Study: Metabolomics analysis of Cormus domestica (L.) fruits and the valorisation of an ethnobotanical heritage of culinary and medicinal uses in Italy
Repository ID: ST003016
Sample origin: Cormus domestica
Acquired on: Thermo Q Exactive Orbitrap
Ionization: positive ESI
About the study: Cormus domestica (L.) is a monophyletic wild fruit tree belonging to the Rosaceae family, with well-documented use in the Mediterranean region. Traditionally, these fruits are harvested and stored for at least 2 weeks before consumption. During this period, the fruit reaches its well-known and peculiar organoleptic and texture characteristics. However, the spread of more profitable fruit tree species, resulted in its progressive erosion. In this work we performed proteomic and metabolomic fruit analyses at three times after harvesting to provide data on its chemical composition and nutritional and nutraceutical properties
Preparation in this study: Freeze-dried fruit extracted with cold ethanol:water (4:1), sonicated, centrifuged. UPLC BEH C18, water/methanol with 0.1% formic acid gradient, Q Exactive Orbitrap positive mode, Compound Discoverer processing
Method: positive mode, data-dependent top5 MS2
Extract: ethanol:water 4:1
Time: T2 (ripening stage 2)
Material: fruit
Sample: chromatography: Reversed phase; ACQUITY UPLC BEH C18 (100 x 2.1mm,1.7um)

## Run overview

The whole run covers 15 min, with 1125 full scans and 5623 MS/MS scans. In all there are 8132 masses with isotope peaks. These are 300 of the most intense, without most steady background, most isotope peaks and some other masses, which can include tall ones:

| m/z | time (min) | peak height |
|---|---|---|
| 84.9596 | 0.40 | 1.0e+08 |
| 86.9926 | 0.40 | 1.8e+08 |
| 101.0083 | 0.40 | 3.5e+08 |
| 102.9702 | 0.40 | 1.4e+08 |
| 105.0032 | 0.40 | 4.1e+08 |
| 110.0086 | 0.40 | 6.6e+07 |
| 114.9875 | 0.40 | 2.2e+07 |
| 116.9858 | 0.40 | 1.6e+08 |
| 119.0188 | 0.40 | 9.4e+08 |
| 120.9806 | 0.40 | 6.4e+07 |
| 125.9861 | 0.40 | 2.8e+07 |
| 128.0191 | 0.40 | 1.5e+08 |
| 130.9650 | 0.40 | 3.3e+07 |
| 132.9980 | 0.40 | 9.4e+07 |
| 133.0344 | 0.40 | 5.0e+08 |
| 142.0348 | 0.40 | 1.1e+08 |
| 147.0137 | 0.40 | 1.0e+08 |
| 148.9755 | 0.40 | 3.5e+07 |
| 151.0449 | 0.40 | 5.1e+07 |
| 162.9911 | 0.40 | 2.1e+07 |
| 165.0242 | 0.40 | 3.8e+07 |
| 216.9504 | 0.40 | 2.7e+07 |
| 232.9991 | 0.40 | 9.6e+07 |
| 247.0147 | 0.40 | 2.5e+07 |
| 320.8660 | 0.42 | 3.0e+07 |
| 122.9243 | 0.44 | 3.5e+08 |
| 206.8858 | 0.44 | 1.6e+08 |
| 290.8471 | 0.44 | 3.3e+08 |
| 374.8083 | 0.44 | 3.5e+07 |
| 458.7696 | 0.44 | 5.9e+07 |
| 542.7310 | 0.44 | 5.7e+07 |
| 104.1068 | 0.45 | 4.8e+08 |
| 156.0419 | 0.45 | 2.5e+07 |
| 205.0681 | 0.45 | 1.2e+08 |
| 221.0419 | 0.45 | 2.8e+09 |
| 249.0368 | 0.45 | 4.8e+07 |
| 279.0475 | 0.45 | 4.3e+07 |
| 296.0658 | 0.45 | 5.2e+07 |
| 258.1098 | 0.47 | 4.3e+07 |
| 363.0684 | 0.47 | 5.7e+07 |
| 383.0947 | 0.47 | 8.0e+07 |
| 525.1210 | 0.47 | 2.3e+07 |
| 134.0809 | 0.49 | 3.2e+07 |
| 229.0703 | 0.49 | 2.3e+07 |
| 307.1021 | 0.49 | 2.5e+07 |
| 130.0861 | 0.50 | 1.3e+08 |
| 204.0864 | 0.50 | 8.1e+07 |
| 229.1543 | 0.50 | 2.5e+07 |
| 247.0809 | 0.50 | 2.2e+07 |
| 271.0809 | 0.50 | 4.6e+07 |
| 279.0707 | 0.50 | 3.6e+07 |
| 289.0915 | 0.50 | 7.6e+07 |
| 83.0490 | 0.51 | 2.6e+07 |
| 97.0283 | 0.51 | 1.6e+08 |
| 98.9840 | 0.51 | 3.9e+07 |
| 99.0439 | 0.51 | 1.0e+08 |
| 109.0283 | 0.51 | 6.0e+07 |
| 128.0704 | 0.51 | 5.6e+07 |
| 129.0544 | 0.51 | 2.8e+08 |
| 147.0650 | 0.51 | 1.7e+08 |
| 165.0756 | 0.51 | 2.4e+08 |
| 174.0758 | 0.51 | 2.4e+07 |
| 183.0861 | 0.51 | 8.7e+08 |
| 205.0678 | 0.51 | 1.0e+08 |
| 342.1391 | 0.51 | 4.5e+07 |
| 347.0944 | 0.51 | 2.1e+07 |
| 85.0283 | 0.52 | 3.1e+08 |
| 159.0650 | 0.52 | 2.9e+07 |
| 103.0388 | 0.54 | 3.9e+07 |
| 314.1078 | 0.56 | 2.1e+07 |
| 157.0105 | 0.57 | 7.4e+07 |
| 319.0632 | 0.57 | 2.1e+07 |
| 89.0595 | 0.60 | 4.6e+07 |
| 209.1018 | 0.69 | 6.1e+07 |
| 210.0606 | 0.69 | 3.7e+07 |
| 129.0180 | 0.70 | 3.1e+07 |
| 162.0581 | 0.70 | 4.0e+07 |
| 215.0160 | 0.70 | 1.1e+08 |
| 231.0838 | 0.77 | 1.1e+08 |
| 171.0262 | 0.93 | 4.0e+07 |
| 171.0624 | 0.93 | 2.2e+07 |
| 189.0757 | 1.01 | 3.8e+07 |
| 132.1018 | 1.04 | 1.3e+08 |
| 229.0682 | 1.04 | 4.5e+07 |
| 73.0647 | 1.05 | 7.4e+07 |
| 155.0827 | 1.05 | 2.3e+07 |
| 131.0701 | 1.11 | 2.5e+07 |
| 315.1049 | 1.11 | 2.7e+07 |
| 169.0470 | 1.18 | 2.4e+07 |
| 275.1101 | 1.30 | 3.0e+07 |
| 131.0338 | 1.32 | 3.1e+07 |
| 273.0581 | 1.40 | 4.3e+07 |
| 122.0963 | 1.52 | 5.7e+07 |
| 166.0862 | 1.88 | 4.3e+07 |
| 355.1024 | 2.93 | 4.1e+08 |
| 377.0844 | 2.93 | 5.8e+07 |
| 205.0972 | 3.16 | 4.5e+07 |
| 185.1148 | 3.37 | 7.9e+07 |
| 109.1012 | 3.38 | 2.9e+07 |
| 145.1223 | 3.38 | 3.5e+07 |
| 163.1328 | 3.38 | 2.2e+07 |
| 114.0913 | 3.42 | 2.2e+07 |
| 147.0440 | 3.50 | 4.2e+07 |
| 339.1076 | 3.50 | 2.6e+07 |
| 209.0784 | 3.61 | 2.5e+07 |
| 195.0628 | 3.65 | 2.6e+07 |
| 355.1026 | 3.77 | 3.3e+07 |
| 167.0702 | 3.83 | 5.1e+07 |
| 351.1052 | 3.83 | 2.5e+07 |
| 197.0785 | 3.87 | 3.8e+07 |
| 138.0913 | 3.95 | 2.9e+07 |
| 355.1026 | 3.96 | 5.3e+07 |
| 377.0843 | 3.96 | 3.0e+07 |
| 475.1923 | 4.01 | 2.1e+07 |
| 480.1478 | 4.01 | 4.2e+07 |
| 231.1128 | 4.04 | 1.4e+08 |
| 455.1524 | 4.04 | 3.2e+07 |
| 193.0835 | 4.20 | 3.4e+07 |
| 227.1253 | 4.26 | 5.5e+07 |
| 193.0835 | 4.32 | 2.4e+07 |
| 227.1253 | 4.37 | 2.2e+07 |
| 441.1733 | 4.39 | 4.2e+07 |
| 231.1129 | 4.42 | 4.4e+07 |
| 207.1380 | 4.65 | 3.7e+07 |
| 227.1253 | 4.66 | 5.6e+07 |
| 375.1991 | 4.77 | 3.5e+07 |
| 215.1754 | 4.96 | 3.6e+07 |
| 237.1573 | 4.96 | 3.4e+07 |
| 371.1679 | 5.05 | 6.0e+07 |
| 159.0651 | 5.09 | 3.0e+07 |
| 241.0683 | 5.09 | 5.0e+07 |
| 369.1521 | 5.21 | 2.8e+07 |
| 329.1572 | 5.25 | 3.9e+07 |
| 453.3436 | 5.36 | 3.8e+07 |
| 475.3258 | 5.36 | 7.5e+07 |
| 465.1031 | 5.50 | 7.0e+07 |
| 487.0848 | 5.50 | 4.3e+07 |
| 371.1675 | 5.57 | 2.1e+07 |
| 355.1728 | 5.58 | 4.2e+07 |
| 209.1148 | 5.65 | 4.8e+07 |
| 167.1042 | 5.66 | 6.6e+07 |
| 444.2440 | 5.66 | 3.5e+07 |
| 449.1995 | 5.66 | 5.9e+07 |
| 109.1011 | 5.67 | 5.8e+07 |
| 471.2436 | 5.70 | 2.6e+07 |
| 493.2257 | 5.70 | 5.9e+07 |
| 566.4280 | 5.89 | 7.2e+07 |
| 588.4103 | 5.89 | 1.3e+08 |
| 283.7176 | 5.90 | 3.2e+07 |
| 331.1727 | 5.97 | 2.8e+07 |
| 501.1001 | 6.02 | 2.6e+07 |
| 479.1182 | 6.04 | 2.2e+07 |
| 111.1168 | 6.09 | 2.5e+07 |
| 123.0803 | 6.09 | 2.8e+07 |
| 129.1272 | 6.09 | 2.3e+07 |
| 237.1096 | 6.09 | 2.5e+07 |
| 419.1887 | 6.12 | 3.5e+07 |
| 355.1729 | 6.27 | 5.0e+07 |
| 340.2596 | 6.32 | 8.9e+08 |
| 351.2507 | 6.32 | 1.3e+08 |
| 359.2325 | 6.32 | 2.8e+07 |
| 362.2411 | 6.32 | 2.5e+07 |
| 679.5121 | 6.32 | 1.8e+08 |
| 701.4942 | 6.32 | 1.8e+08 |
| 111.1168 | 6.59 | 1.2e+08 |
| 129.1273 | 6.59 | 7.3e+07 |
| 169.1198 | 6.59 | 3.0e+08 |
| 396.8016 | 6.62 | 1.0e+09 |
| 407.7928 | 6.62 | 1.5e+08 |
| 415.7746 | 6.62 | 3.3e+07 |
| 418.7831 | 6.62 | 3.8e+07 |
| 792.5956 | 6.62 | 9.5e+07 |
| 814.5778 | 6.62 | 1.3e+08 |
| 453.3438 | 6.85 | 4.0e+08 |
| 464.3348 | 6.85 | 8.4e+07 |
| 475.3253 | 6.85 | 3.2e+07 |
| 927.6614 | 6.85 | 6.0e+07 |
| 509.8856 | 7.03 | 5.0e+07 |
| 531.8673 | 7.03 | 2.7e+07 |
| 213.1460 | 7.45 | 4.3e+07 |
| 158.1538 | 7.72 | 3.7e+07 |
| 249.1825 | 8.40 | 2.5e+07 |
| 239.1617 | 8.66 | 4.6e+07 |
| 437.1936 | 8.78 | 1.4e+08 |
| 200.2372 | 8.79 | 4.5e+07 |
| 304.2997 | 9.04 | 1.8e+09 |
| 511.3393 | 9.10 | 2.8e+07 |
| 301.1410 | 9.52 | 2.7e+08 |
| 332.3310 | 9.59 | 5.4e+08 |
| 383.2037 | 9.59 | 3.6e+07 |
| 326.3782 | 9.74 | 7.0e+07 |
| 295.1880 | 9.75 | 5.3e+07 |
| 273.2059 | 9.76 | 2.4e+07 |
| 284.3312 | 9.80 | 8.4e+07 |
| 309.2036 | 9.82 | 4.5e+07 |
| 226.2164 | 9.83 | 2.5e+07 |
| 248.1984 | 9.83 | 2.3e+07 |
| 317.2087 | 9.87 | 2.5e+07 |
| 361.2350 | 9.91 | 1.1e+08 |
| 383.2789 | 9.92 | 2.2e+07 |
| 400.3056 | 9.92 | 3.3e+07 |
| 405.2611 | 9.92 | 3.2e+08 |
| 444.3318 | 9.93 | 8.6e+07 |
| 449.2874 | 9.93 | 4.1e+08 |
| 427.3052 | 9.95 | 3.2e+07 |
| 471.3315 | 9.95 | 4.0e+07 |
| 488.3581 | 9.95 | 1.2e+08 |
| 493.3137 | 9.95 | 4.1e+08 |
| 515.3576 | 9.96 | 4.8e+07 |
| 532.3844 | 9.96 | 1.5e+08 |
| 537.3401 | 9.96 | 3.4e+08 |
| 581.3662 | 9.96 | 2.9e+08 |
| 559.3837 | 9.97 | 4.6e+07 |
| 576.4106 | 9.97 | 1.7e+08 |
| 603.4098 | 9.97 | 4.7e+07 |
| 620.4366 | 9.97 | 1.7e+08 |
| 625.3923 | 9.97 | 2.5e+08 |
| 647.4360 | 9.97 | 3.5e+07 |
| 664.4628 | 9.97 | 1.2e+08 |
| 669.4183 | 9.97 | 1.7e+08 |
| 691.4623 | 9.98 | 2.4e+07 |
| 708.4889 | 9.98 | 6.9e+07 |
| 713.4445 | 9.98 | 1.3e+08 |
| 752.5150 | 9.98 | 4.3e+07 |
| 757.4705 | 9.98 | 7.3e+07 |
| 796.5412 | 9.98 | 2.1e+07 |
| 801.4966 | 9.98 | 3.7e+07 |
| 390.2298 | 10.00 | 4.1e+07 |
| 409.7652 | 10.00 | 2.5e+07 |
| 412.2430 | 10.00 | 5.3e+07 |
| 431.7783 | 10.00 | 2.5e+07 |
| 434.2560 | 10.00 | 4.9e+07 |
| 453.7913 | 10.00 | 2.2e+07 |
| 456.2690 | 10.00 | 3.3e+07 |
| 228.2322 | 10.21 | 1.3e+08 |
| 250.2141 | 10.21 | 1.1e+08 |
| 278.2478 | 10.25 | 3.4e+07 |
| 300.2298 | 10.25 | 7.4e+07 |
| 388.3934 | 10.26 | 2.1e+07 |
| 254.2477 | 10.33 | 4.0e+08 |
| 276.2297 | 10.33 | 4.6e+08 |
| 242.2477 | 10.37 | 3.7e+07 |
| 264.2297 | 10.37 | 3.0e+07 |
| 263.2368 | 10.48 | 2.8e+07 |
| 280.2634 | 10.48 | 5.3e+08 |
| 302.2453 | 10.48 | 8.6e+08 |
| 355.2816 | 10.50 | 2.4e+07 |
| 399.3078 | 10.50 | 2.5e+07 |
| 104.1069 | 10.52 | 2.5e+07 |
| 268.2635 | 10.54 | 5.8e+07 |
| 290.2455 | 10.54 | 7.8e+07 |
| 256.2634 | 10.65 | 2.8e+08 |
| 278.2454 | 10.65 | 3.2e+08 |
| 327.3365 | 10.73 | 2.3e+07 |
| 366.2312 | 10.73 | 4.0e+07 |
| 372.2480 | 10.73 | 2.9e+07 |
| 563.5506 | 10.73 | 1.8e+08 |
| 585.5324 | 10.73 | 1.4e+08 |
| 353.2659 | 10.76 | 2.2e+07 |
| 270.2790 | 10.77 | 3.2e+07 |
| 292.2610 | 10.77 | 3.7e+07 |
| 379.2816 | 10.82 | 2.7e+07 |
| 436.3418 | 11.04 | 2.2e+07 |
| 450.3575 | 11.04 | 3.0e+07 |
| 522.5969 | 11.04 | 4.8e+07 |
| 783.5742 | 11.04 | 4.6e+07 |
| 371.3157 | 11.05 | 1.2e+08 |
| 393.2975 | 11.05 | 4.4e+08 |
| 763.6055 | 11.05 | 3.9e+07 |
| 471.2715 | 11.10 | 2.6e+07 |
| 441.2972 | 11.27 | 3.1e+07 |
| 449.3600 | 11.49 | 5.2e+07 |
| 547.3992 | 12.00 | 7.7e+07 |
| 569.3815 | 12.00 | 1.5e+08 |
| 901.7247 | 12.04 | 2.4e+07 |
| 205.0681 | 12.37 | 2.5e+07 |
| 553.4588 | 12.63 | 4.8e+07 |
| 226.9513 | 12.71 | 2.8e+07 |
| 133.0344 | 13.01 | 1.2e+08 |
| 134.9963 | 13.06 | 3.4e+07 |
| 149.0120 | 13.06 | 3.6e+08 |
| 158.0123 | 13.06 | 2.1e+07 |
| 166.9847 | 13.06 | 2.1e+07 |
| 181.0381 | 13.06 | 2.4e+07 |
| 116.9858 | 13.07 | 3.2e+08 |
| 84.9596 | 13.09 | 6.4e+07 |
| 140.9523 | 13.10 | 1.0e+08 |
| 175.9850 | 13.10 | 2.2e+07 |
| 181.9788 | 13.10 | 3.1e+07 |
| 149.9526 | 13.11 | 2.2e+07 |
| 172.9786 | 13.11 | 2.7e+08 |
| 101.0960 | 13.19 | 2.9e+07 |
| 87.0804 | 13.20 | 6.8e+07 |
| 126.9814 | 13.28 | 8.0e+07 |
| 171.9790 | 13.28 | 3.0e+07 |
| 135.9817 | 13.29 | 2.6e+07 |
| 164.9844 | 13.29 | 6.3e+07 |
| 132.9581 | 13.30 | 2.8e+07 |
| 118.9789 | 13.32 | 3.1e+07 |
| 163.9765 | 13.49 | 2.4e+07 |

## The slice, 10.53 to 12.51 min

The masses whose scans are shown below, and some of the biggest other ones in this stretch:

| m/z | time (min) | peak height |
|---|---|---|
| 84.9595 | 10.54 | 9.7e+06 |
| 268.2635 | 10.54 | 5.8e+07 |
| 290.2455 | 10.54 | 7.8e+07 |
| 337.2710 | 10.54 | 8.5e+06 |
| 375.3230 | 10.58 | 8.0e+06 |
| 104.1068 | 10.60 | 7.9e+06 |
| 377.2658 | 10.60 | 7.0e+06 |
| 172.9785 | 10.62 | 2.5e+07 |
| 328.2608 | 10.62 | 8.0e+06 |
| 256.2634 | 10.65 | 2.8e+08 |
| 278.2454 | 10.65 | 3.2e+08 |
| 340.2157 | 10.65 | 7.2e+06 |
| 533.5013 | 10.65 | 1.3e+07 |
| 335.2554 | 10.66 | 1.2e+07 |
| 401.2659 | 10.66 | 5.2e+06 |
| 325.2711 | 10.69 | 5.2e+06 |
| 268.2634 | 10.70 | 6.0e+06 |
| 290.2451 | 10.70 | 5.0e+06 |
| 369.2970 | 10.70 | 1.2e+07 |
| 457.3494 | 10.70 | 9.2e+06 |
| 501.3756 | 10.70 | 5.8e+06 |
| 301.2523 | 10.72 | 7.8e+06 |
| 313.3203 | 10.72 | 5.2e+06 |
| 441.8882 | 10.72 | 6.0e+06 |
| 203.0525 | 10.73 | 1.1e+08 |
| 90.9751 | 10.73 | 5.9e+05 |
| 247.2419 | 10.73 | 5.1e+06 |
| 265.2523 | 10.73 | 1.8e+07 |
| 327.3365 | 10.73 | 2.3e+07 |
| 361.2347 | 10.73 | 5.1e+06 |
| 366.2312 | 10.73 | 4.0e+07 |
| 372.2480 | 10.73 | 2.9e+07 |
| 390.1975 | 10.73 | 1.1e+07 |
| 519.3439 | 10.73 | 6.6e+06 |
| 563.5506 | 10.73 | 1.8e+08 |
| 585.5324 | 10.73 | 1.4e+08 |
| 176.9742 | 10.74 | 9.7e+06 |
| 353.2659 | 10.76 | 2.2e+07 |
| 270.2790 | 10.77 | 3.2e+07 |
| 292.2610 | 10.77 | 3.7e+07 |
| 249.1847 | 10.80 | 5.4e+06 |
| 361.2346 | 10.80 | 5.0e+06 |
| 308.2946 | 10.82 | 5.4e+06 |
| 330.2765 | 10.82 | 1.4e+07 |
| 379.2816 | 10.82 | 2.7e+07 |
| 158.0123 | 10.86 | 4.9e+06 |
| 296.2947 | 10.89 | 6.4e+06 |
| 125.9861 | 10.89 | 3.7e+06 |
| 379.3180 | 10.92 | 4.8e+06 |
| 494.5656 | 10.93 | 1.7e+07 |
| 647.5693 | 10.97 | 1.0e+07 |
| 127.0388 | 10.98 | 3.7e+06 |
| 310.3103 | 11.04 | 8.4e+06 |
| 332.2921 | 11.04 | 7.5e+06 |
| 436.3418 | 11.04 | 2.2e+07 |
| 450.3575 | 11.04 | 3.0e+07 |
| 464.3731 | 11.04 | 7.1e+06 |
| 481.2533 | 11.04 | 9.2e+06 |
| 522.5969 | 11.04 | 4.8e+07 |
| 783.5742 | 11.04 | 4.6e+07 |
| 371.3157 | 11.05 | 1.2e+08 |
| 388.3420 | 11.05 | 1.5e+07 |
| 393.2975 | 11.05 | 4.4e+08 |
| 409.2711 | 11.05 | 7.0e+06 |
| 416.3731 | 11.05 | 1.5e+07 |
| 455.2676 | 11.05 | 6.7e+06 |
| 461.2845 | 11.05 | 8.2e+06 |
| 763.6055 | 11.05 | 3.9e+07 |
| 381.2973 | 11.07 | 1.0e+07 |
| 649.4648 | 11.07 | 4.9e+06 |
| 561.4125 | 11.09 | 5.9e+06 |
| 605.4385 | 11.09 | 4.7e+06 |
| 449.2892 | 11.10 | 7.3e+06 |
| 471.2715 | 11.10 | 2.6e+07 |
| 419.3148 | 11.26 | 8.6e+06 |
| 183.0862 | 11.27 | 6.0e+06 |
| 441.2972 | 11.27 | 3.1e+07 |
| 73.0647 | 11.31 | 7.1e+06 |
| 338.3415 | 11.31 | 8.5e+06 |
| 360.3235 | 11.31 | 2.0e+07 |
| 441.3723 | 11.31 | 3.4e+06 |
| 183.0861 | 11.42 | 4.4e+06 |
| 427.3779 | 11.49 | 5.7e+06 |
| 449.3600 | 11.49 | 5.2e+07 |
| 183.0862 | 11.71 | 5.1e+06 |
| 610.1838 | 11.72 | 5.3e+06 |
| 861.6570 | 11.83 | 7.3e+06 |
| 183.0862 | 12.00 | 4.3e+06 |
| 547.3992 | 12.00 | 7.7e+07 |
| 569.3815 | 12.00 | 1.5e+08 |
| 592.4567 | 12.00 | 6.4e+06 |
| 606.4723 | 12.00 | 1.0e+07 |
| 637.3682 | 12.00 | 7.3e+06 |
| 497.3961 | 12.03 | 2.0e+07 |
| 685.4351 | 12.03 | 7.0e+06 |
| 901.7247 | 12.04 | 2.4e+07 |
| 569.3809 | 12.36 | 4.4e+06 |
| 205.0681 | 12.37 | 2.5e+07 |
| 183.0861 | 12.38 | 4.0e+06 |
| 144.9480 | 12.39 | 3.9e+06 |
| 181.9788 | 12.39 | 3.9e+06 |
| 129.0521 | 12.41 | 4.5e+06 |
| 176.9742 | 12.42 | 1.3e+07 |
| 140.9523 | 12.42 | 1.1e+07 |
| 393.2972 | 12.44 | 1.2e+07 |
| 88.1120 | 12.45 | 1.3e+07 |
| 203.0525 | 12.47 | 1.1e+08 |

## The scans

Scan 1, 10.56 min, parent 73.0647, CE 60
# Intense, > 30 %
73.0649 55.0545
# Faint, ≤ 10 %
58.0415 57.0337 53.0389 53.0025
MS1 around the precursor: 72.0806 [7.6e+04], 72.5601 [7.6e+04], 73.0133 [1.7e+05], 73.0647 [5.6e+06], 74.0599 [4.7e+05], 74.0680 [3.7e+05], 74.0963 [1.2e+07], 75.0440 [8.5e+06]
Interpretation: Ion C4H9O+, likely [M+H]+ of C4H8O; structure open. Likely class: Organooxygen compounds.
Peaks:
- m/z 73.0649 precursor
- m/z 55.0545 C4H7+ (H2O lost)
Structure candidates for C4H8O [M+H]+, most likely first:
- Butanone, CCC(C)=O: 0.33
- 2-methylpropanal, CC(C)C=O: 0.11
- not listed: 0.56

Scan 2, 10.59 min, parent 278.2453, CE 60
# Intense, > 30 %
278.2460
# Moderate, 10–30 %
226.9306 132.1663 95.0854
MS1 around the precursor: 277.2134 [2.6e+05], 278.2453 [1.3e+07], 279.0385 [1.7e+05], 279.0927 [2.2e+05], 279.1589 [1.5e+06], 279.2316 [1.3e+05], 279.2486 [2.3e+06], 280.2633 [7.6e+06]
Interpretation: Composition C16H33NNaO+; not identified further. This ion alone may not settle the call.

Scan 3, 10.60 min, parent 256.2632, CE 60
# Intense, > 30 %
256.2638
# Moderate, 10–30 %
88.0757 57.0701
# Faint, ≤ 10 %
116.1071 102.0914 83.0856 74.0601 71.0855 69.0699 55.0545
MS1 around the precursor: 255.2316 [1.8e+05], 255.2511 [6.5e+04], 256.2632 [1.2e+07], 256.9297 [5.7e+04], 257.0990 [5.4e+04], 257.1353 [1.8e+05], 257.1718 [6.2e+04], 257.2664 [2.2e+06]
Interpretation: Appears at about the same time as scan 2, and the two masses fit one molecule, C16H33NO, as [M+Na]+ there and [M+H]+ here. Palmitamide, C16H33NO, [M+H]+, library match (level 2). SMILES C(CCCCCCCC)CCCCCCC(N)=O Lipid shorthand: FA 16:0 amide. Branching and double-bond position are not determined by this spectrum. Class: Lipids and lipid-like molecules > Fatty Acyls.
Peaks:
- m/z 256.2638 precursor
- m/z 116.1071 C6H14NO+
- m/z 102.0914 C5H12NO+
- m/z 88.0757 C4H10NO+
- m/z 83.0856 C6H11+
- m/z 74.0601 C3H8NO+
- m/z 71.0855 C5H11+
- m/z 69.0699 C5H9+
- m/z 57.0701 C4H9+
- m/z 55.0545 C4H7+

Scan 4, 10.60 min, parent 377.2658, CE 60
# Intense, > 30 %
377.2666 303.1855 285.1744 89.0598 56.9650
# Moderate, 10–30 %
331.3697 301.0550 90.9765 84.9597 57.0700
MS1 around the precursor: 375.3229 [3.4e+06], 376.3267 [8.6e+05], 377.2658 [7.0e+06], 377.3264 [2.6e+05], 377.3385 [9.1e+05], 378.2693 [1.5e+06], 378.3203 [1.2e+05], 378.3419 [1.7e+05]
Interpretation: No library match. No confident formula. Low-mass fragments fit 89.0598 C4H9O2+, 57.0700 C4H9+. Commonly read as 89.0598 (polyethylene glycol unit), though other structures fit.

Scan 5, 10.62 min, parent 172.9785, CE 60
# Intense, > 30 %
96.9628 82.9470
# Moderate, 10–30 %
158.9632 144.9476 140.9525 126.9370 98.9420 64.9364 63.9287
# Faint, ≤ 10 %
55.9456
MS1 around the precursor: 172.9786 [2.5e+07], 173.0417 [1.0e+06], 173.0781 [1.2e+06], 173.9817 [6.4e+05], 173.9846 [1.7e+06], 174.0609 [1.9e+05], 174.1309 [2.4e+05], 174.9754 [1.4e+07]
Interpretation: Likely inorganic or metal-containing ion.

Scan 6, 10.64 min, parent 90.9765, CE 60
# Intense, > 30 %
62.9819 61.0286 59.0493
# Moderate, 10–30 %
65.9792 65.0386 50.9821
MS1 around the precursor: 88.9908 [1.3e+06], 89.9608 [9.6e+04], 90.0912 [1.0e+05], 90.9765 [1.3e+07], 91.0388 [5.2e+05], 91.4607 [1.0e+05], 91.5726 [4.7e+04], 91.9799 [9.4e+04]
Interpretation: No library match. No confident formula. Mass differences fit CO to 62.9819.

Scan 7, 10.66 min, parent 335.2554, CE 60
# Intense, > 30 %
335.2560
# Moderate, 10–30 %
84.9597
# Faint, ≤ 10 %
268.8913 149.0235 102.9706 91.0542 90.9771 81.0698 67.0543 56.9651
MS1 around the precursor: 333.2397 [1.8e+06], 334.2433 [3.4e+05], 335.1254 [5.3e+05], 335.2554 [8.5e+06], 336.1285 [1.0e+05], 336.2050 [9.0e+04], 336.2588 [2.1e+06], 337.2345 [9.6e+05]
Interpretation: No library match. No confident formula. Low-mass fragments fit 91.0542 C7H7+, 81.0698 C6H9+, 67.0543 C5H7+. Commonly read as 91.0542 (benzyl or tropylium), though other structures fit.

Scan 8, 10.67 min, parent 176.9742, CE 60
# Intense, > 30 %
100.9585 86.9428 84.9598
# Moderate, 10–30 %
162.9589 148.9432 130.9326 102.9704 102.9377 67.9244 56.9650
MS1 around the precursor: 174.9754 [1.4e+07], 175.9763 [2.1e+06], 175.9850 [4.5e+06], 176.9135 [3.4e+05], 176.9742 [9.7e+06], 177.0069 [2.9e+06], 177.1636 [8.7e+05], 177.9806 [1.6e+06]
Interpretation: Likely inorganic or metal-containing ion.

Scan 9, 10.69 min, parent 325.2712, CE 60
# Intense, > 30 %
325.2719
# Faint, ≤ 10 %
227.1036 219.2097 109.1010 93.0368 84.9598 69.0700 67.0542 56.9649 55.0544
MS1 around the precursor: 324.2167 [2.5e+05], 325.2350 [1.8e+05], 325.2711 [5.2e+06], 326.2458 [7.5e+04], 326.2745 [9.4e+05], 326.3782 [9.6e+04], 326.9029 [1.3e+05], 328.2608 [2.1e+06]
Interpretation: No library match. No confident formula. Low-mass fragments fit 109.1010 C8H13+, 69.0700 C5H9+, 67.0542 C5H7+, 55.0544 C4H7+.

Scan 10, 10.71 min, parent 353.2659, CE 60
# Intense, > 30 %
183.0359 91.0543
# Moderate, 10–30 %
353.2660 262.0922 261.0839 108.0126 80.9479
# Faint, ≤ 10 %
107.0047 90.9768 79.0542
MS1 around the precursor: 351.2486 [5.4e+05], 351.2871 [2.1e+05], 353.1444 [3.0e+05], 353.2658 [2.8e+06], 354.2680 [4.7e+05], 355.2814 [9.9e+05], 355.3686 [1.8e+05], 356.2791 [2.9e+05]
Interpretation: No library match. No confident formula. Low-mass fragments fit 91.0543 C7H7+, 79.0542 C6H7+. Commonly read as 91.0543 (benzyl or tropylium), though other structures fit.

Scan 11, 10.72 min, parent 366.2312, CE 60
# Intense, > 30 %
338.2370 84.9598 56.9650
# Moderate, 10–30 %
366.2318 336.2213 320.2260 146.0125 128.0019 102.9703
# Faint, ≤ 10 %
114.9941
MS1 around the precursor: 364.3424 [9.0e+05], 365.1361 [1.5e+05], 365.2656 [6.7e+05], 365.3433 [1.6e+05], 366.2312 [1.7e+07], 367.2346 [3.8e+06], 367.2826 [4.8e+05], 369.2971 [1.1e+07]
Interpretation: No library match. No confident formula. Mass differences fit CO to 338.2370, CH2O to 336.2213, CH2O2 to 320.2260.

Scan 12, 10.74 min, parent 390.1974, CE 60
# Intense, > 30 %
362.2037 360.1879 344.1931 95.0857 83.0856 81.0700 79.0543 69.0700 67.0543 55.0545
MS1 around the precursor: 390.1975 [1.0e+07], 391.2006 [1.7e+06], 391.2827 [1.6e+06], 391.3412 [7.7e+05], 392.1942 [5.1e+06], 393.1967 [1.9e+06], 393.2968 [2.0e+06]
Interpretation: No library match. Ranked ion formulas (unconfirmed): C18H33ClN3O2S+ 0.09. Mass differences fit CO to 362.2037, CH2O to 360.1879, CH2O2 to 344.1931. Low-mass fragments fit 95.0857 C7H11+, 83.0856 C6H11+, 81.0700 C6H9+, 79.0543 C6H7+, 69.0700 C5H9+, 67.0543 C5H7+, 55.0545 C4H7+.

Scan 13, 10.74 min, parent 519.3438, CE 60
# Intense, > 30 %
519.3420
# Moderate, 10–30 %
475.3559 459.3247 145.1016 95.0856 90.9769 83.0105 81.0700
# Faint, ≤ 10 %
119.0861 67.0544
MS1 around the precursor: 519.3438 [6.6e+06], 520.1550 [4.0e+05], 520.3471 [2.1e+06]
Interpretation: Ion formula probably C32H48NaO4+.
Peaks:
- m/z 519.3420 precursor
- m/z 475.3559 C31H48NaO2+ (CO2 lost)
- m/z 459.3247 C30H44NaO2+ (C2H4O2 lost)
- m/z 145.1016 C11H13+
- m/z 119.0861 C9H11+
- m/z 95.0856 C7H11+
- m/z 83.0105 C2H4NaO2+
- m/z 81.0700 C6H9+
- m/z 67.0544 C5H7+

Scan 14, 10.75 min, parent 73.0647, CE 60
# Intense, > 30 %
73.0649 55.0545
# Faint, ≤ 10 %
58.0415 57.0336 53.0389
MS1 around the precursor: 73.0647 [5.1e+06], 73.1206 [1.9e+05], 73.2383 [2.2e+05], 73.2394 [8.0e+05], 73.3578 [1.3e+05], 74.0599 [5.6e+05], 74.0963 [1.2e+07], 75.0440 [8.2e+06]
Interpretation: Ion C4H9O+, likely [M+H]+ of C4H8O; structure open. Likely class: Organooxygen compounds.
Peaks:
- m/z 73.0649 precursor
- m/z 55.0545 C4H7+ (H2O lost)
Structure candidates for C4H8O [M+H]+, most likely first:
- Butanone, CCC(C)=O: 0.33
- 2-methylpropanal, CC(C)C=O: 0.11
- not listed: 0.56

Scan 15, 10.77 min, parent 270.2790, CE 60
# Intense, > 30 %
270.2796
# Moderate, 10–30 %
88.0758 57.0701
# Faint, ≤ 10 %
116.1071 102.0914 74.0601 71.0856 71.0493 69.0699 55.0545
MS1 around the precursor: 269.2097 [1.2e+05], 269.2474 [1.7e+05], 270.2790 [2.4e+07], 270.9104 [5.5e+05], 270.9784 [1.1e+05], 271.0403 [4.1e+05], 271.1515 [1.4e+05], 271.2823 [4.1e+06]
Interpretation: Tentatively Heptadecanamide, CCCCCCCCCCCCCCCCC(N)=O or a related isomer (C17H35NO, [M+H]+). Likely class: Fatty Acyls.
Peaks:
- m/z 270.2796 precursor
- m/z 116.1071 C6H14NO+
- m/z 102.0914 C5H12NO+
- m/z 88.0758 C4H10NO+
- m/z 74.0601 C3H8NO+
- m/z 71.0856 C5H11+
- m/z 71.0493 C4H7O+
- m/z 69.0699 C5H9+
- m/z 57.0701 C4H9+
- m/z 55.0545 C4H7+

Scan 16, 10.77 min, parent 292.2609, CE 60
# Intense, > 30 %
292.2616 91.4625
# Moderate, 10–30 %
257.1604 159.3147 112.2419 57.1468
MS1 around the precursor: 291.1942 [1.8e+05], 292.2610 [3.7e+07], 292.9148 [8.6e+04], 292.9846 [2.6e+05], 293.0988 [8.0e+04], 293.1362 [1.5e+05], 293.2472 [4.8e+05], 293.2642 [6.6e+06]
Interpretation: Comes out with scan 15, and together they fit one molecule, C17H35NO, as [M+H]+ there and [M+Na]+ here. So this ion is probably C17H35NNaO+.

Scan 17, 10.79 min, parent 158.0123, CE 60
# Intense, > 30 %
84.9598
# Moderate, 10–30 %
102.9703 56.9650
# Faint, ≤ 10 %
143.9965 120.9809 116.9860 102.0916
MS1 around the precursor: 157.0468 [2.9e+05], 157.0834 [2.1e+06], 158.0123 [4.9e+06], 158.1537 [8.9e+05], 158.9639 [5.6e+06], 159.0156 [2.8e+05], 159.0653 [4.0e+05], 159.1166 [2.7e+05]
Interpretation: Reads as calcium adduct ion (CaC4H8NO3+).

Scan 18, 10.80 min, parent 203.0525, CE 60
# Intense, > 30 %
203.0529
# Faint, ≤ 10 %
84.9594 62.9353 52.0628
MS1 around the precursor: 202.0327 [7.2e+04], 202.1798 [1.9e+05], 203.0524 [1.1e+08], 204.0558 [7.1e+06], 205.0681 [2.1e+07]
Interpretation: Ion formula probably C6H12NaO6+. A better scan would help confirm this.

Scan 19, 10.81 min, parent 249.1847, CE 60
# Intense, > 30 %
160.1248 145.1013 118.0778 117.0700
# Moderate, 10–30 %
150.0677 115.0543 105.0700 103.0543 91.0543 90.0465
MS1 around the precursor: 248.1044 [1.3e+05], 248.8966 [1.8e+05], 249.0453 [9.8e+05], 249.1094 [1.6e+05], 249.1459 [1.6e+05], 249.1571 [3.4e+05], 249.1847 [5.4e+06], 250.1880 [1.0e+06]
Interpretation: Ion C16H25O2+, likely [M+H]+ of C16H24O2; structure open.
Peaks:
- m/z 160.1248 C12H16+•
- m/z 150.0677 C9H10O2+•
- m/z 145.1013 C11H13+
- m/z 118.0778 C9H10+•
- m/z 117.0700 C9H9+
- m/z 115.0543 C9H7+
- m/z 105.0700 C8H9+
- m/z 103.0543 C8H7+
- m/z 91.0543 C7H7+
- m/z 90.0465 C7H6+•

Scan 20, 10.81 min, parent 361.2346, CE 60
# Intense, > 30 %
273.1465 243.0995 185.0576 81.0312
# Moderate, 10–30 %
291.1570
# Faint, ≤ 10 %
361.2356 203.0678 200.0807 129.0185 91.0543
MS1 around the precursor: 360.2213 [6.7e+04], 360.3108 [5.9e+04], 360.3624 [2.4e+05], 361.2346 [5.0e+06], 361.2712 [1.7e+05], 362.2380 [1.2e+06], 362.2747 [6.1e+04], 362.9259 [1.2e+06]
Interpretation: [M+Na]+ of C20H34O4; best candidate, uncertain: 1,4-bis(2-tert-butylperoxypropan-2-yl)benzene, CC(C)(C)OOC(C)(C)c1ccc(C(C)(C)OOC(C)(C)C)cc1. This ion alone may not settle the call.
Peaks:
- m/z 361.2356 precursor
- m/z 291.1570 C15H24NaO4+ (C5H10 lost)
- m/z 273.1465 C15H22NaO3+ (C5H12O lost)
- m/z 203.0678 C10H12NaO3+
- m/z 91.0543 C7H7+
- m/z 81.0312 C3H6NaO+

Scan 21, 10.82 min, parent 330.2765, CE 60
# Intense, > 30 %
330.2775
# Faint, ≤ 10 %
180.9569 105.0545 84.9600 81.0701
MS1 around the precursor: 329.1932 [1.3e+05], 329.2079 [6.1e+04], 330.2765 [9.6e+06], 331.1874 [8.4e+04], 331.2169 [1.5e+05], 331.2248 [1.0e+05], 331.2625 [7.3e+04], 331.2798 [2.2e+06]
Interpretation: A weak lead: FA 20:2 amide, C20H37NO, [M+Na]+. This ion alone may not settle the call.
Peaks:
- m/z 330.2775 precursor
- m/z 81.0701 C6H9+

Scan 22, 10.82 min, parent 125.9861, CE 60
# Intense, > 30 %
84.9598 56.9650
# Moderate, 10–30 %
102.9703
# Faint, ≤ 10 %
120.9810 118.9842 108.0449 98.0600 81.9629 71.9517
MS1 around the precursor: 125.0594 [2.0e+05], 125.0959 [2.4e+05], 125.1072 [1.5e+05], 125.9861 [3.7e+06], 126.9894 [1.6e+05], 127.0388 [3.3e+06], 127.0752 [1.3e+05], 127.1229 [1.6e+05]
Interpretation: Reads as calcium adduct ion (CaC3H4NO2+).

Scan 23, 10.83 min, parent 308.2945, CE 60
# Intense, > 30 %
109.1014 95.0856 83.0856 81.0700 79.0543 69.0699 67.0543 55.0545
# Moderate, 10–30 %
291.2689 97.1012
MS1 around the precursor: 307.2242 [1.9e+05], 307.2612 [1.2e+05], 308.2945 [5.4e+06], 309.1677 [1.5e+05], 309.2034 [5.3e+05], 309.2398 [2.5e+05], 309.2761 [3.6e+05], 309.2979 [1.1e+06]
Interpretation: Comes out with scan 21, and together they fit one molecule, C20H37NO, as [M+Na]+ there and [M+H]+ here. A weak lead: FA 20:2 amide, C20H37NO, [M+H]+.
Peaks:
- m/z 291.2689 C20H35O+ (NH3 lost)
- m/z 109.1014 C8H13+
- m/z 97.1012 C7H13+
- m/z 95.0856 C7H11+
- m/z 83.0856 C6H11+
- m/z 81.0700 C6H9+
- m/z 79.0543 C6H7+
- m/z 69.0699 C5H9+
- m/z 67.0543 C5H7+
- m/z 55.0545 C4H7+

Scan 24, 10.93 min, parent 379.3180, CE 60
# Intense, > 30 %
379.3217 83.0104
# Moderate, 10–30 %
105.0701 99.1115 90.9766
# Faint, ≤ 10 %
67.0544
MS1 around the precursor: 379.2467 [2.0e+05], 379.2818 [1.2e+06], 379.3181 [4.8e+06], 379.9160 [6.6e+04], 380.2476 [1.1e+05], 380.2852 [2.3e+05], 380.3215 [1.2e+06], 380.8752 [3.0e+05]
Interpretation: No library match. No confident formula. Low-mass fragments fit 105.0701 C8H9+, 67.0544 C5H7+.

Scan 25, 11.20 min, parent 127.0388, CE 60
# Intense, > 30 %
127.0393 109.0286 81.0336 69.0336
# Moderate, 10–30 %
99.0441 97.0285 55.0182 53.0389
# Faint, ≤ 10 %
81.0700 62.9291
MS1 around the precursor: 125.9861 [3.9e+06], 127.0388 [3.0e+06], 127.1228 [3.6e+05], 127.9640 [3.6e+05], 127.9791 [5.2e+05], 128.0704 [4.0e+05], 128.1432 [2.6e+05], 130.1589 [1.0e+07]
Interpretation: Composition C6H7O3+; not identified further. Likely class: Organooxygen compounds.
Peaks:
- m/z 127.0393 precursor
- m/z 109.0286 C6H5O2+ (H2O lost)
- m/z 99.0441 C5H7O2+ (CO lost)
- m/z 97.0285 C5H5O2+ (CH2O lost)
- m/z 81.0336 C5H5O+ (CH2O2 lost)
- m/z 69.0336 C4H5O+ (C2H2O2 lost)
- m/z 55.0182 C3H3O+ (C3H4O2 lost)
- m/z 53.0389 C4H5+ (C2H2O3 lost)

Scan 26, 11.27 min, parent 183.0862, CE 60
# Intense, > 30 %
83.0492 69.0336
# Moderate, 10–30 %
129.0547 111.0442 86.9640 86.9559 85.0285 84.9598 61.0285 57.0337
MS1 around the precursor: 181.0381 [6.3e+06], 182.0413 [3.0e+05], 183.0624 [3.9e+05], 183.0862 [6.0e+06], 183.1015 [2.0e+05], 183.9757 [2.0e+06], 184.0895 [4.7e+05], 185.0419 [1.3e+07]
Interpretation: Level 3: C6H14O6 | [M+H]+ | Mannitol or isomer | OCC(O)C(O)C(O)C(O)CO. Compound class: Organooxygen compounds.
Peaks:
- m/z 129.0547 C6H9O3+ (3 H2O lost)
- m/z 111.0442 C6H7O2+
- m/z 85.0285 C4H5O2+
- m/z 83.0492 C5H7O+
- m/z 69.0336 C4H5O+
- m/z 61.0285 C2H5O2+
- m/z 57.0337 C3H5O+

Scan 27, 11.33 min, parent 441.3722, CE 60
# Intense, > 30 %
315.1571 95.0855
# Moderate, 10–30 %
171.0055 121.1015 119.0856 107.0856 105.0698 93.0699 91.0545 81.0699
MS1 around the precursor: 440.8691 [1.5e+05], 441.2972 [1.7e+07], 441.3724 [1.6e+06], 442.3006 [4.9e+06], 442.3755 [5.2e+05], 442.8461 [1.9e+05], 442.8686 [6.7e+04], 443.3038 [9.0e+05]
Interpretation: Ion C30H49O2+, likely [M+H]+ of C30H48O2; structure open. Likely class: Prenol lipids. The spectrum may be mixed.
Peaks:
- m/z 121.1015 C9H13+
- m/z 119.0856 C9H11+
- m/z 107.0856 C8H11+
- m/z 105.0698 C8H9+
- m/z 95.0855 C7H11+
- m/z 93.0699 C7H9+
- m/z 91.0545 C7H7+
- m/z 81.0699 C6H9+
Structure candidates for C30H48O2 [M+H]+, most likely first:
- Soyaspongenol C, CC1(C)C=CC2(C)CCC3(C)C(=CCC4C5(C)CCC(O)C(C)(CO)C5CCC43C)C2C1: 0.08
- betulone, C=C(C)C1CCC2(CO)CCC3(C)C(CCC4C5(C)CCC(=O)C(C)(C)C5CCC43C)C12: 0.08
- allobetulone, CC1(C)CCC23CCC4(C)C(CCC5C6(C)CCC(=O)C(C)(C)C6CCC54C)C2C1OC3: 0.06
- not listed: 0.78

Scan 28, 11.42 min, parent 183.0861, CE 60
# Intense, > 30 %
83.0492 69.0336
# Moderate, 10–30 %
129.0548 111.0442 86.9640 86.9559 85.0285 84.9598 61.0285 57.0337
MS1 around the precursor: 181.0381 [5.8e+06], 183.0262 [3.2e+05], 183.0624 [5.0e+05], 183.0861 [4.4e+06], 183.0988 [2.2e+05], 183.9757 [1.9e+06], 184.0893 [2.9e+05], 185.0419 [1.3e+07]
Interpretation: Tentative: Mannitol (C6H14O6, [M+H]+), OCC(O)C(O)C(O)C(O)CO, or a close isomer. Class: Organic oxygen compounds / Organooxygen compounds.
Peaks:
- m/z 129.0548 C6H9O3+ (3 H2O lost)
- m/z 111.0442 C6H7O2+
- m/z 85.0285 C4H5O2+
- m/z 83.0492 C5H7O+
- m/z 69.0336 C4H5O+
- m/z 61.0285 C2H5O2+
- m/z 57.0337 C3H5O+

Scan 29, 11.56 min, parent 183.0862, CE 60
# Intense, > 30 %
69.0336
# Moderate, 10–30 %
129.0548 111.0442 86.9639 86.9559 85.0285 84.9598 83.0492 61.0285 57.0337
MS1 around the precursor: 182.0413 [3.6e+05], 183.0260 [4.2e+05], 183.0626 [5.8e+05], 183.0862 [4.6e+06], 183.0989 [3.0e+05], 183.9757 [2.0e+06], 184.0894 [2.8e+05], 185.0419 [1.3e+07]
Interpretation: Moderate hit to Mannitol, OC(CO)C(O)C(O)C(O)CO; C6H14O6 as [M+H]+. The formula is firmer than the structure. Class: Organic oxygen compounds / Organooxygen compounds.
Peaks:
- m/z 129.0548 C6H9O3+ (3 H2O lost)
- m/z 111.0442 C6H7O2+
- m/z 85.0285 C4H5O2+
- m/z 83.0492 C5H7O+
- m/z 69.0336 C4H5O+
- m/z 61.0285 C2H5O2+
- m/z 57.0337 C3H5O+

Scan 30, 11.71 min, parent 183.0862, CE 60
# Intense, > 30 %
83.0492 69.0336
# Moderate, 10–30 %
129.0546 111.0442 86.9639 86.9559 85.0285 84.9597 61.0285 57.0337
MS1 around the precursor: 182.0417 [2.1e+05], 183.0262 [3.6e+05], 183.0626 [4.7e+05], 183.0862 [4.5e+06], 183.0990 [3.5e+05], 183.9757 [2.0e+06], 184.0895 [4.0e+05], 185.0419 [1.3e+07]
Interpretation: Level 3: C6H14O6 | [M+H]+ | Mannitol or isomer | OCC(O)C(O)C(O)C(O)CO. Belongs to Organic oxygen compounds / Organooxygen compounds.
Peaks:
- m/z 129.0546 C6H9O3+ (3 H2O lost)
- m/z 111.0442 C6H7O2+
- m/z 85.0285 C4H5O2+
- m/z 83.0492 C5H7O+
- m/z 69.0336 C4H5O+
- m/z 61.0285 C2H5O2+
- m/z 57.0337 C3H5O+

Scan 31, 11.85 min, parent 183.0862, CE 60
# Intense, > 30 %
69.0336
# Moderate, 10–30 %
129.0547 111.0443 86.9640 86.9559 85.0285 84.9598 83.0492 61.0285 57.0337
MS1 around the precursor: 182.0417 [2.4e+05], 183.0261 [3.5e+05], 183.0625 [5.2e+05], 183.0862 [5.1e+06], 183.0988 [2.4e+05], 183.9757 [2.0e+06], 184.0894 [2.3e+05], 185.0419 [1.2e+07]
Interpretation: Level 3: C6H14O6 | [M+H]+ | Mannitol or isomer | C(O)C(O)C(O)C(O)C(O)CO. Class: Organooxygen compounds.
Peaks:
- m/z 129.0547 C6H9O3+ (3 H2O lost)
- m/z 111.0443 C6H7O2+
- m/z 85.0285 C4H5O2+
- m/z 83.0492 C5H7O+
- m/z 69.0336 C4H5O+
- m/z 61.0285 C2H5O2+
- m/z 57.0337 C3H5O+

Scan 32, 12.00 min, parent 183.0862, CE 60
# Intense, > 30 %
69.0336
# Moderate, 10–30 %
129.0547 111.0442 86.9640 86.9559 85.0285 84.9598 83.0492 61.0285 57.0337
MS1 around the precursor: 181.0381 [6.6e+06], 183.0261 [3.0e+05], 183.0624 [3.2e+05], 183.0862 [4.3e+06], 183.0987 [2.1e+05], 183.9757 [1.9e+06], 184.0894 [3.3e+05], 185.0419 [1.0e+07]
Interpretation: Tentative: Mannitol (C6H14O6, [M+H]+), OCC(O)C(O)C(O)C(O)CO, or a close isomer. Class: Organooxygen compounds.
Peaks:
- m/z 129.0547 C6H9O3+ (3 H2O lost)
- m/z 111.0442 C6H7O2+
- m/z 85.0285 C4H5O2+
- m/z 83.0492 C5H7O+
- m/z 69.0336 C4H5O+
- m/z 61.0285 C2H5O2+
- m/z 57.0337 C3H5O+

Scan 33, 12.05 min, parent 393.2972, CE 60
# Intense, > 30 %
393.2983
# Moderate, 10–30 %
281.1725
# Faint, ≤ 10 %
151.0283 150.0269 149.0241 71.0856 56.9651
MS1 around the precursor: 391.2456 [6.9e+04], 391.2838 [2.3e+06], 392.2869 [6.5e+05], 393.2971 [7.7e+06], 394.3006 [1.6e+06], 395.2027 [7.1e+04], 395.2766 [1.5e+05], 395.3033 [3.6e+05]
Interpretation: Putatively Di(2-ethylhexyl) adipate (C22H42O4, [M+Na]+): CCCCC(CC)COC(=O)CCCCC(=O)OCC(CC)CCCC Stereochemistry is not determined. Belongs to Lipids and lipid-like molecules / Fatty Acyls.
Peaks:
- m/z 393.2983 precursor
- m/z 281.1725 C14H26NaO4+
- m/z 71.0856 C5H11+

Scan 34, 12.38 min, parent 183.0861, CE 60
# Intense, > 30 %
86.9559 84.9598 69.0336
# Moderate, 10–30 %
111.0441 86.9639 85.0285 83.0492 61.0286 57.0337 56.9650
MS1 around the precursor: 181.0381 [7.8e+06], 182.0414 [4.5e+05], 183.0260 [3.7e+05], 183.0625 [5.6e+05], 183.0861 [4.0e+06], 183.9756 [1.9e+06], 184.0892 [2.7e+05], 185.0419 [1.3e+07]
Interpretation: [M+H]+ of C6H14O6; probably Mannitol, OCC(O)C(O)C(O)C(O)CO or a near isomer.
Peaks:
- m/z 111.0441 C6H7O2+
- m/z 85.0285 C4H5O2+
- m/z 83.0492 C5H7O+
- m/z 69.0336 C4H5O+
- m/z 61.0286 C2H5O2+
- m/z 57.0337 C3H5O+

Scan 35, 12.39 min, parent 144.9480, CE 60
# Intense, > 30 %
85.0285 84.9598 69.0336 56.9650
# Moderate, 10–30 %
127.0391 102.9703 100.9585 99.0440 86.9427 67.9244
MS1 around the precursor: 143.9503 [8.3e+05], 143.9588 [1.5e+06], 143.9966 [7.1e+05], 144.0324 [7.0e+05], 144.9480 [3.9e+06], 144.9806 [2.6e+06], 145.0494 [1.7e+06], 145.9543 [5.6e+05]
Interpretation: Likely inorganic or metal-containing ion. A better scan would help confirm this. The spectrum may be mixed.

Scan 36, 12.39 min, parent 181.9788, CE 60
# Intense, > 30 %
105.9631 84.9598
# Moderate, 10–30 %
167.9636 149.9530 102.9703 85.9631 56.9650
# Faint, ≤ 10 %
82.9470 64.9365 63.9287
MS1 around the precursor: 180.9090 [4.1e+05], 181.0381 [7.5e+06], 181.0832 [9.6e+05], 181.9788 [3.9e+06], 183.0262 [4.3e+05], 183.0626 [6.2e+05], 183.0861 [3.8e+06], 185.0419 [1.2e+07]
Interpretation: Likely inorganic or metal-containing ion.

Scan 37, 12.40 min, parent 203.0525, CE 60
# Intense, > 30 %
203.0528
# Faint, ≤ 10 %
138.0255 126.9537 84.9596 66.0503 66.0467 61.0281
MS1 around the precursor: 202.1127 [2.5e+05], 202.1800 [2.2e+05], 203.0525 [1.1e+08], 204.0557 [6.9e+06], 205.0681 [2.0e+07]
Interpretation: Likely inorganic or metal-containing ion. A better scan would help confirm this.

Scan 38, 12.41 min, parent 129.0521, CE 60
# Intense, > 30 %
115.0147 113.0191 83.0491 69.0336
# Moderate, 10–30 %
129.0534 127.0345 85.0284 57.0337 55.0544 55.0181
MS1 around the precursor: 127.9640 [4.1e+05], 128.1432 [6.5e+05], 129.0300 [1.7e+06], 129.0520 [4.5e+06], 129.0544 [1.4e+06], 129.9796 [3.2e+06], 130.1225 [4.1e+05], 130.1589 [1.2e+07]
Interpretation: Ion formula probably C4H10NaO3+.

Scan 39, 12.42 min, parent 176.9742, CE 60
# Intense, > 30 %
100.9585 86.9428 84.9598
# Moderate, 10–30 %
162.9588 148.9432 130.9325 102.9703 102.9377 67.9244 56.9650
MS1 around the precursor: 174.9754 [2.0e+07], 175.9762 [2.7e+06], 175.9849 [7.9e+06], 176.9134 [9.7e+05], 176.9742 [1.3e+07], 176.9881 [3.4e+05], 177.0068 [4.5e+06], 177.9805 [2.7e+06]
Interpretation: Likely inorganic or metal-containing ion.

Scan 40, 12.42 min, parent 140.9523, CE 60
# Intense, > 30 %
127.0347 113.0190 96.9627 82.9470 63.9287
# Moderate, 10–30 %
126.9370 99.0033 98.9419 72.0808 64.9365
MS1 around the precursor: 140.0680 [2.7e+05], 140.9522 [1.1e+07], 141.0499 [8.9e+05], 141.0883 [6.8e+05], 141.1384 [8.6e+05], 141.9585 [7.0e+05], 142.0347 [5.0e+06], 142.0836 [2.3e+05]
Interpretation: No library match. No confident formula. Mass differences fit C2H2O to 98.9419, CO2 to 96.9627.

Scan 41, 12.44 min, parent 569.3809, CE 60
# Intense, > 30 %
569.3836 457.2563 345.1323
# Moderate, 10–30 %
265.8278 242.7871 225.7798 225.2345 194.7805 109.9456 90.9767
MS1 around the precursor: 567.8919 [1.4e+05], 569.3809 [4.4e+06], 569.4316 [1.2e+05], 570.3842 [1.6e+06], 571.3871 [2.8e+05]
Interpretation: Composition C33H54NaO6+; not identified further. A better scan would help confirm this.

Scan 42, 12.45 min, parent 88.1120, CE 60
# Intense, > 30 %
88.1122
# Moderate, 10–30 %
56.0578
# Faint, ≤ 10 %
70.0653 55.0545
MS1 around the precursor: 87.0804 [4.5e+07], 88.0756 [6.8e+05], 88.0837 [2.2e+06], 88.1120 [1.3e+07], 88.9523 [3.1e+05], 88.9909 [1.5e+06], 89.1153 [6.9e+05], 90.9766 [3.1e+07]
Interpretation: Ion formula probably C5H14N+.

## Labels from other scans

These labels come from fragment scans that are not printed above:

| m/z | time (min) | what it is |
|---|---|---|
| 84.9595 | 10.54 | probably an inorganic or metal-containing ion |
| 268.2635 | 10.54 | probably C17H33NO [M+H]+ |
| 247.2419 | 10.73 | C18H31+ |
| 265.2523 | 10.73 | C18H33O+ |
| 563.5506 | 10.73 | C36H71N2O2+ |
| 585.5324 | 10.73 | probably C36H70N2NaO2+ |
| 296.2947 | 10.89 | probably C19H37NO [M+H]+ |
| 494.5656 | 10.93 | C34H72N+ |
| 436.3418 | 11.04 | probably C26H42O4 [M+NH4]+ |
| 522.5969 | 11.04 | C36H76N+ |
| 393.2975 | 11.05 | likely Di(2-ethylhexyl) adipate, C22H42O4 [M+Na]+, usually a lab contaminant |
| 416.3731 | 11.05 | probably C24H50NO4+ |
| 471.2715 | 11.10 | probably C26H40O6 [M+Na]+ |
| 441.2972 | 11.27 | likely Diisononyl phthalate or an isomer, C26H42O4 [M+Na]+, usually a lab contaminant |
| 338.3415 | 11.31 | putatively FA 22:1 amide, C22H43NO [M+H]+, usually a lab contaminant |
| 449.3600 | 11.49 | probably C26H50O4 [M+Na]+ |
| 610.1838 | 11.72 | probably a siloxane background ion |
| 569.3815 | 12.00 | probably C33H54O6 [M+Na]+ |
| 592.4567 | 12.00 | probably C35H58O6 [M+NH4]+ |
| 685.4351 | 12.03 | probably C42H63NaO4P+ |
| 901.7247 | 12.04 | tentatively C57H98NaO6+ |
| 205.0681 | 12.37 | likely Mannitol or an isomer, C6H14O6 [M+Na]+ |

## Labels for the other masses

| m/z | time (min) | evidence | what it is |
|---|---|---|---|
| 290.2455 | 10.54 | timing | probably [M+Na]+ of the molecule that gives 268.2635 (C17H33NO) |
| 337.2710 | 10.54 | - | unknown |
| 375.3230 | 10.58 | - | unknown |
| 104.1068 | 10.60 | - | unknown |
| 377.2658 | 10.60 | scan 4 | unknown |
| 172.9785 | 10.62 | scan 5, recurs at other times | probably an inorganic or metal-containing ion (perhaps background, or a peak's tail) |
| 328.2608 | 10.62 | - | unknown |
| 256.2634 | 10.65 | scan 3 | putatively Palmitamide or an isomer, C16H33NO [M+H]+, usually a lab contaminant |
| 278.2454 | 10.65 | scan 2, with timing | probably [M+Na]+ of the molecule that gives 256.2634 (putatively Palmitamide or an isomer), usually a lab contaminant |
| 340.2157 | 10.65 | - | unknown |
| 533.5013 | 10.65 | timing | probably [2M+Na]+ of the molecule that gives 256.2634 (putatively Palmitamide or an isomer), usually a lab contaminant |
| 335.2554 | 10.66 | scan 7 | unknown |
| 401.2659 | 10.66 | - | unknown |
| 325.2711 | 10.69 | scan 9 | unknown |
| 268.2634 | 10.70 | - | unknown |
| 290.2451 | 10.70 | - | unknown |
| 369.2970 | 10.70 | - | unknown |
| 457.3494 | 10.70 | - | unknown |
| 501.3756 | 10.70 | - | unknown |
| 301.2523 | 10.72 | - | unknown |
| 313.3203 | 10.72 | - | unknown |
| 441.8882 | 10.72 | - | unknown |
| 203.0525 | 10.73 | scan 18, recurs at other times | tentatively C6H12NaO6+ (perhaps background, or a peak's tail) |
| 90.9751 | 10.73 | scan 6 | unknown |
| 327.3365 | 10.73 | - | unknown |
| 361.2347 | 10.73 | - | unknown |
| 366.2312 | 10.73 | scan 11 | unknown |
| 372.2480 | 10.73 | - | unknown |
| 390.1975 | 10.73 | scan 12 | unknown |
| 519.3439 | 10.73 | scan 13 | tentatively C32H48NaO4+ |
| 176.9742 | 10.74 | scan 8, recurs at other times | probably an inorganic or metal-containing ion (perhaps background, or a peak's tail) |
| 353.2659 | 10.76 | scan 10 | unknown |
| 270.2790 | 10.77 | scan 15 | tentatively Heptadecanamide or an isomer, C17H35NO [M+H]+, usually a lab contaminant |
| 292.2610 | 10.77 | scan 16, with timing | probably [M+Na]+ of the molecule that gives 270.2790 (tentatively Heptadecanamide or an isomer), usually a lab contaminant |
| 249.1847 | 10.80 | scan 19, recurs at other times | probably C16H24O2 [M+H]+ (perhaps background, or a peak's tail) |
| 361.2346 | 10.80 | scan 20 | tentatively 1,4-bis(2-tert-butylperoxypropan-2-yl)benzene, C20H34O4 [M+Na]+, usually a lab contaminant |
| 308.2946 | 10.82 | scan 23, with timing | probably [M+H]+ of the molecule that gives 330.2765 (tentatively FA 20:2 amide) |
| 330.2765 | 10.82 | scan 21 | tentatively FA 20:2 amide, C20H37NO [M+Na]+ |
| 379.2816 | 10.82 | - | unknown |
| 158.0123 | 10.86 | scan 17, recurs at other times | probably a calcium adduct ion (perhaps background, or a peak's tail) |
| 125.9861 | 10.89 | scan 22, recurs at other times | probably a calcium adduct ion (perhaps background, or a peak's tail) |
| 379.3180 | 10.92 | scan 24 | unknown |
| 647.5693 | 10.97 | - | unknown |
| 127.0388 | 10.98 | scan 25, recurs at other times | C6H7O3+ (perhaps background, or a peak's tail) |
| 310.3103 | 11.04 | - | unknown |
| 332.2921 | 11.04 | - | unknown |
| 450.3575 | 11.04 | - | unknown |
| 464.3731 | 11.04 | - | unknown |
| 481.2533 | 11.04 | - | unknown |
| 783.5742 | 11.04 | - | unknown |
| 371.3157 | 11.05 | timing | probably [M+H]+ of the molecule that gives 393.2975 (likely Di(2-ethylhexyl) adipate), usually a lab contaminant |
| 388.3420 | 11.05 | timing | probably [M+NH4]+ of the molecule that gives 393.2975 (likely Di(2-ethylhexyl) adipate), usually a lab contaminant |
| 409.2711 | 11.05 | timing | probably [M+K]+ of the molecule that gives 393.2975 (likely Di(2-ethylhexyl) adipate), usually a lab contaminant |
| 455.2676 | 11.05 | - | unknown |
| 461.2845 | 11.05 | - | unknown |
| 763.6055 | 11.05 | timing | probably [2M+Na]+ of the molecule that gives 393.2975 (likely Di(2-ethylhexyl) adipate), usually a lab contaminant |
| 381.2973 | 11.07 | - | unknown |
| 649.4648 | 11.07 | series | likely a PEG-type polymer or detergent, in a series with steps of C2H4O |
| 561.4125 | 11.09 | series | likely a PEG-type polymer or detergent, in a series with steps of C2H4O |
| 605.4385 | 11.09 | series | likely a PEG-type polymer or detergent, in a series with steps of C2H4O |
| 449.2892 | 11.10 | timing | probably [M+H]+ of the molecule that gives 471.2715 (C26H40O6) |
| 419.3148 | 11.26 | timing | probably [M+H]+ of the molecule that gives 441.2972 (likely Diisononyl phthalate or an isomer), usually a lab contaminant |
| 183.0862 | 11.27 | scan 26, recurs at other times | tentatively Mannitol or an isomer, C6H14O6 [M+H]+ (perhaps background, or a peak's tail) |
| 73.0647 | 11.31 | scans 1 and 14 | probably C4H8O [M+H]+ |
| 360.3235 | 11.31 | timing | probably [M+Na]+ of the molecule that gives 338.3415 (putatively FA 22:1 amide), usually a lab contaminant |
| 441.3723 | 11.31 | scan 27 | probably C30H48O2 [M+H]+ (the spectrum may be mixed) |
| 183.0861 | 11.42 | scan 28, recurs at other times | tentatively Mannitol or an isomer, C6H14O6 [M+H]+ (perhaps background, or a peak's tail) |
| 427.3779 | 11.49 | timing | probably [M+H]+ of the molecule that gives 449.3600 (C26H50O4) |
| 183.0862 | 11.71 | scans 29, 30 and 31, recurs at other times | tentatively Mannitol or an isomer, C6H14O6 [M+H]+ (perhaps background, or a peak's tail) |
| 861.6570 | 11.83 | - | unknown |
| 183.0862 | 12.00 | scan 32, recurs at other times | tentatively Mannitol or an isomer, C6H14O6 [M+H]+ (perhaps background, or a peak's tail) |
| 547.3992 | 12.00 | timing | probably [M+H]+ of the molecule that gives 569.3815 (C33H54O6) |
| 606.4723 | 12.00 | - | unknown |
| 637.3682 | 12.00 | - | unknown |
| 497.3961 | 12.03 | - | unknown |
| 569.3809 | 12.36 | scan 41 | probably C33H54NaO6+ |
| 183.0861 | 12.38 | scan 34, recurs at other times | likely Mannitol or an isomer, C6H14O6 [M+H]+ (perhaps background, or a peak's tail) |
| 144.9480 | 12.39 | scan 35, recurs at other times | probably an inorganic or metal-containing ion (perhaps background, or a peak's tail) |
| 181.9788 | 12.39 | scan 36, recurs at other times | probably an inorganic or metal-containing ion (perhaps background, or a peak's tail) |
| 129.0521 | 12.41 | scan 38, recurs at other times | tentatively C4H10NaO3+ (perhaps background, or a peak's tail) |
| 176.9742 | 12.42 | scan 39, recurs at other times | probably an inorganic or metal-containing ion (perhaps background, or a peak's tail) |
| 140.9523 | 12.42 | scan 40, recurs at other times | unknown (perhaps background, or a peak's tail) |
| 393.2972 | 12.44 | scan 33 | putatively Di(2-ethylhexyl) adipate, C22H42O4 [M+Na]+, usually a lab contaminant |
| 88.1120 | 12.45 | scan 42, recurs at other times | tentatively C5H14N+ (perhaps background, or a peak's tail) |
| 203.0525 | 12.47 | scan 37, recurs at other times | probably an inorganic or metal-containing ion (perhaps background, or a peak's tail) |

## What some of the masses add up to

- At 10.54 min, 2 masses probably come from one molecule, C17H33NO: 268.2635 [M+H]+ and 290.2455 [M+Na]+.
- At 10.65 min, 3 masses probably come from one molecule, putatively Palmitamide or an isomer (C16H33NO), usually a lab contaminant: 256.2634 [M+H]+, 278.2454 [M+Na]+ and 533.5013 [2M+Na]+.
- At 10.77 min, 2 masses probably come from one molecule, tentatively Heptadecanamide or an isomer (C17H35NO), usually a lab contaminant: 270.2790 [M+H]+ and 292.2610 [M+Na]+.
- At 10.82 min, 2 masses probably come from one molecule, tentatively FA 20:2 amide (C20H37NO): 330.2765 [M+Na]+ and 308.2946 [M+H]+.
- At 11.05 min, 5 masses probably come from one molecule, likely Di(2-ethylhexyl) adipate (C22H42O4), usually a lab contaminant: 393.2975 [M+Na]+, 371.3157 [M+H]+, 388.3420 [M+NH4]+, 409.2711 [M+K]+ and 763.6055 [2M+Na]+.
- At 11.10 min, 2 masses probably come from one molecule, C26H40O6: 471.2715 [M+Na]+ and 449.2892 [M+H]+.
- At 11.27 min, 2 masses probably come from one molecule, likely Diisononyl phthalate or an isomer (C26H42O4), usually a lab contaminant: 441.2972 [M+Na]+ and 419.3148 [M+H]+.
- At 11.31 min, 2 masses probably come from one molecule, putatively FA 22:1 amide (C22H43NO), usually a lab contaminant: 338.3415 [M+H]+ and 360.3235 [M+Na]+.
- At 11.49 min, 2 masses probably come from one molecule, C26H50O4: 449.3600 [M+Na]+ and 427.3779 [M+H]+.
- At 12.00 min, 2 masses probably come from one molecule, C33H54O6: 569.3815 [M+Na]+ and 547.3992 [M+H]+.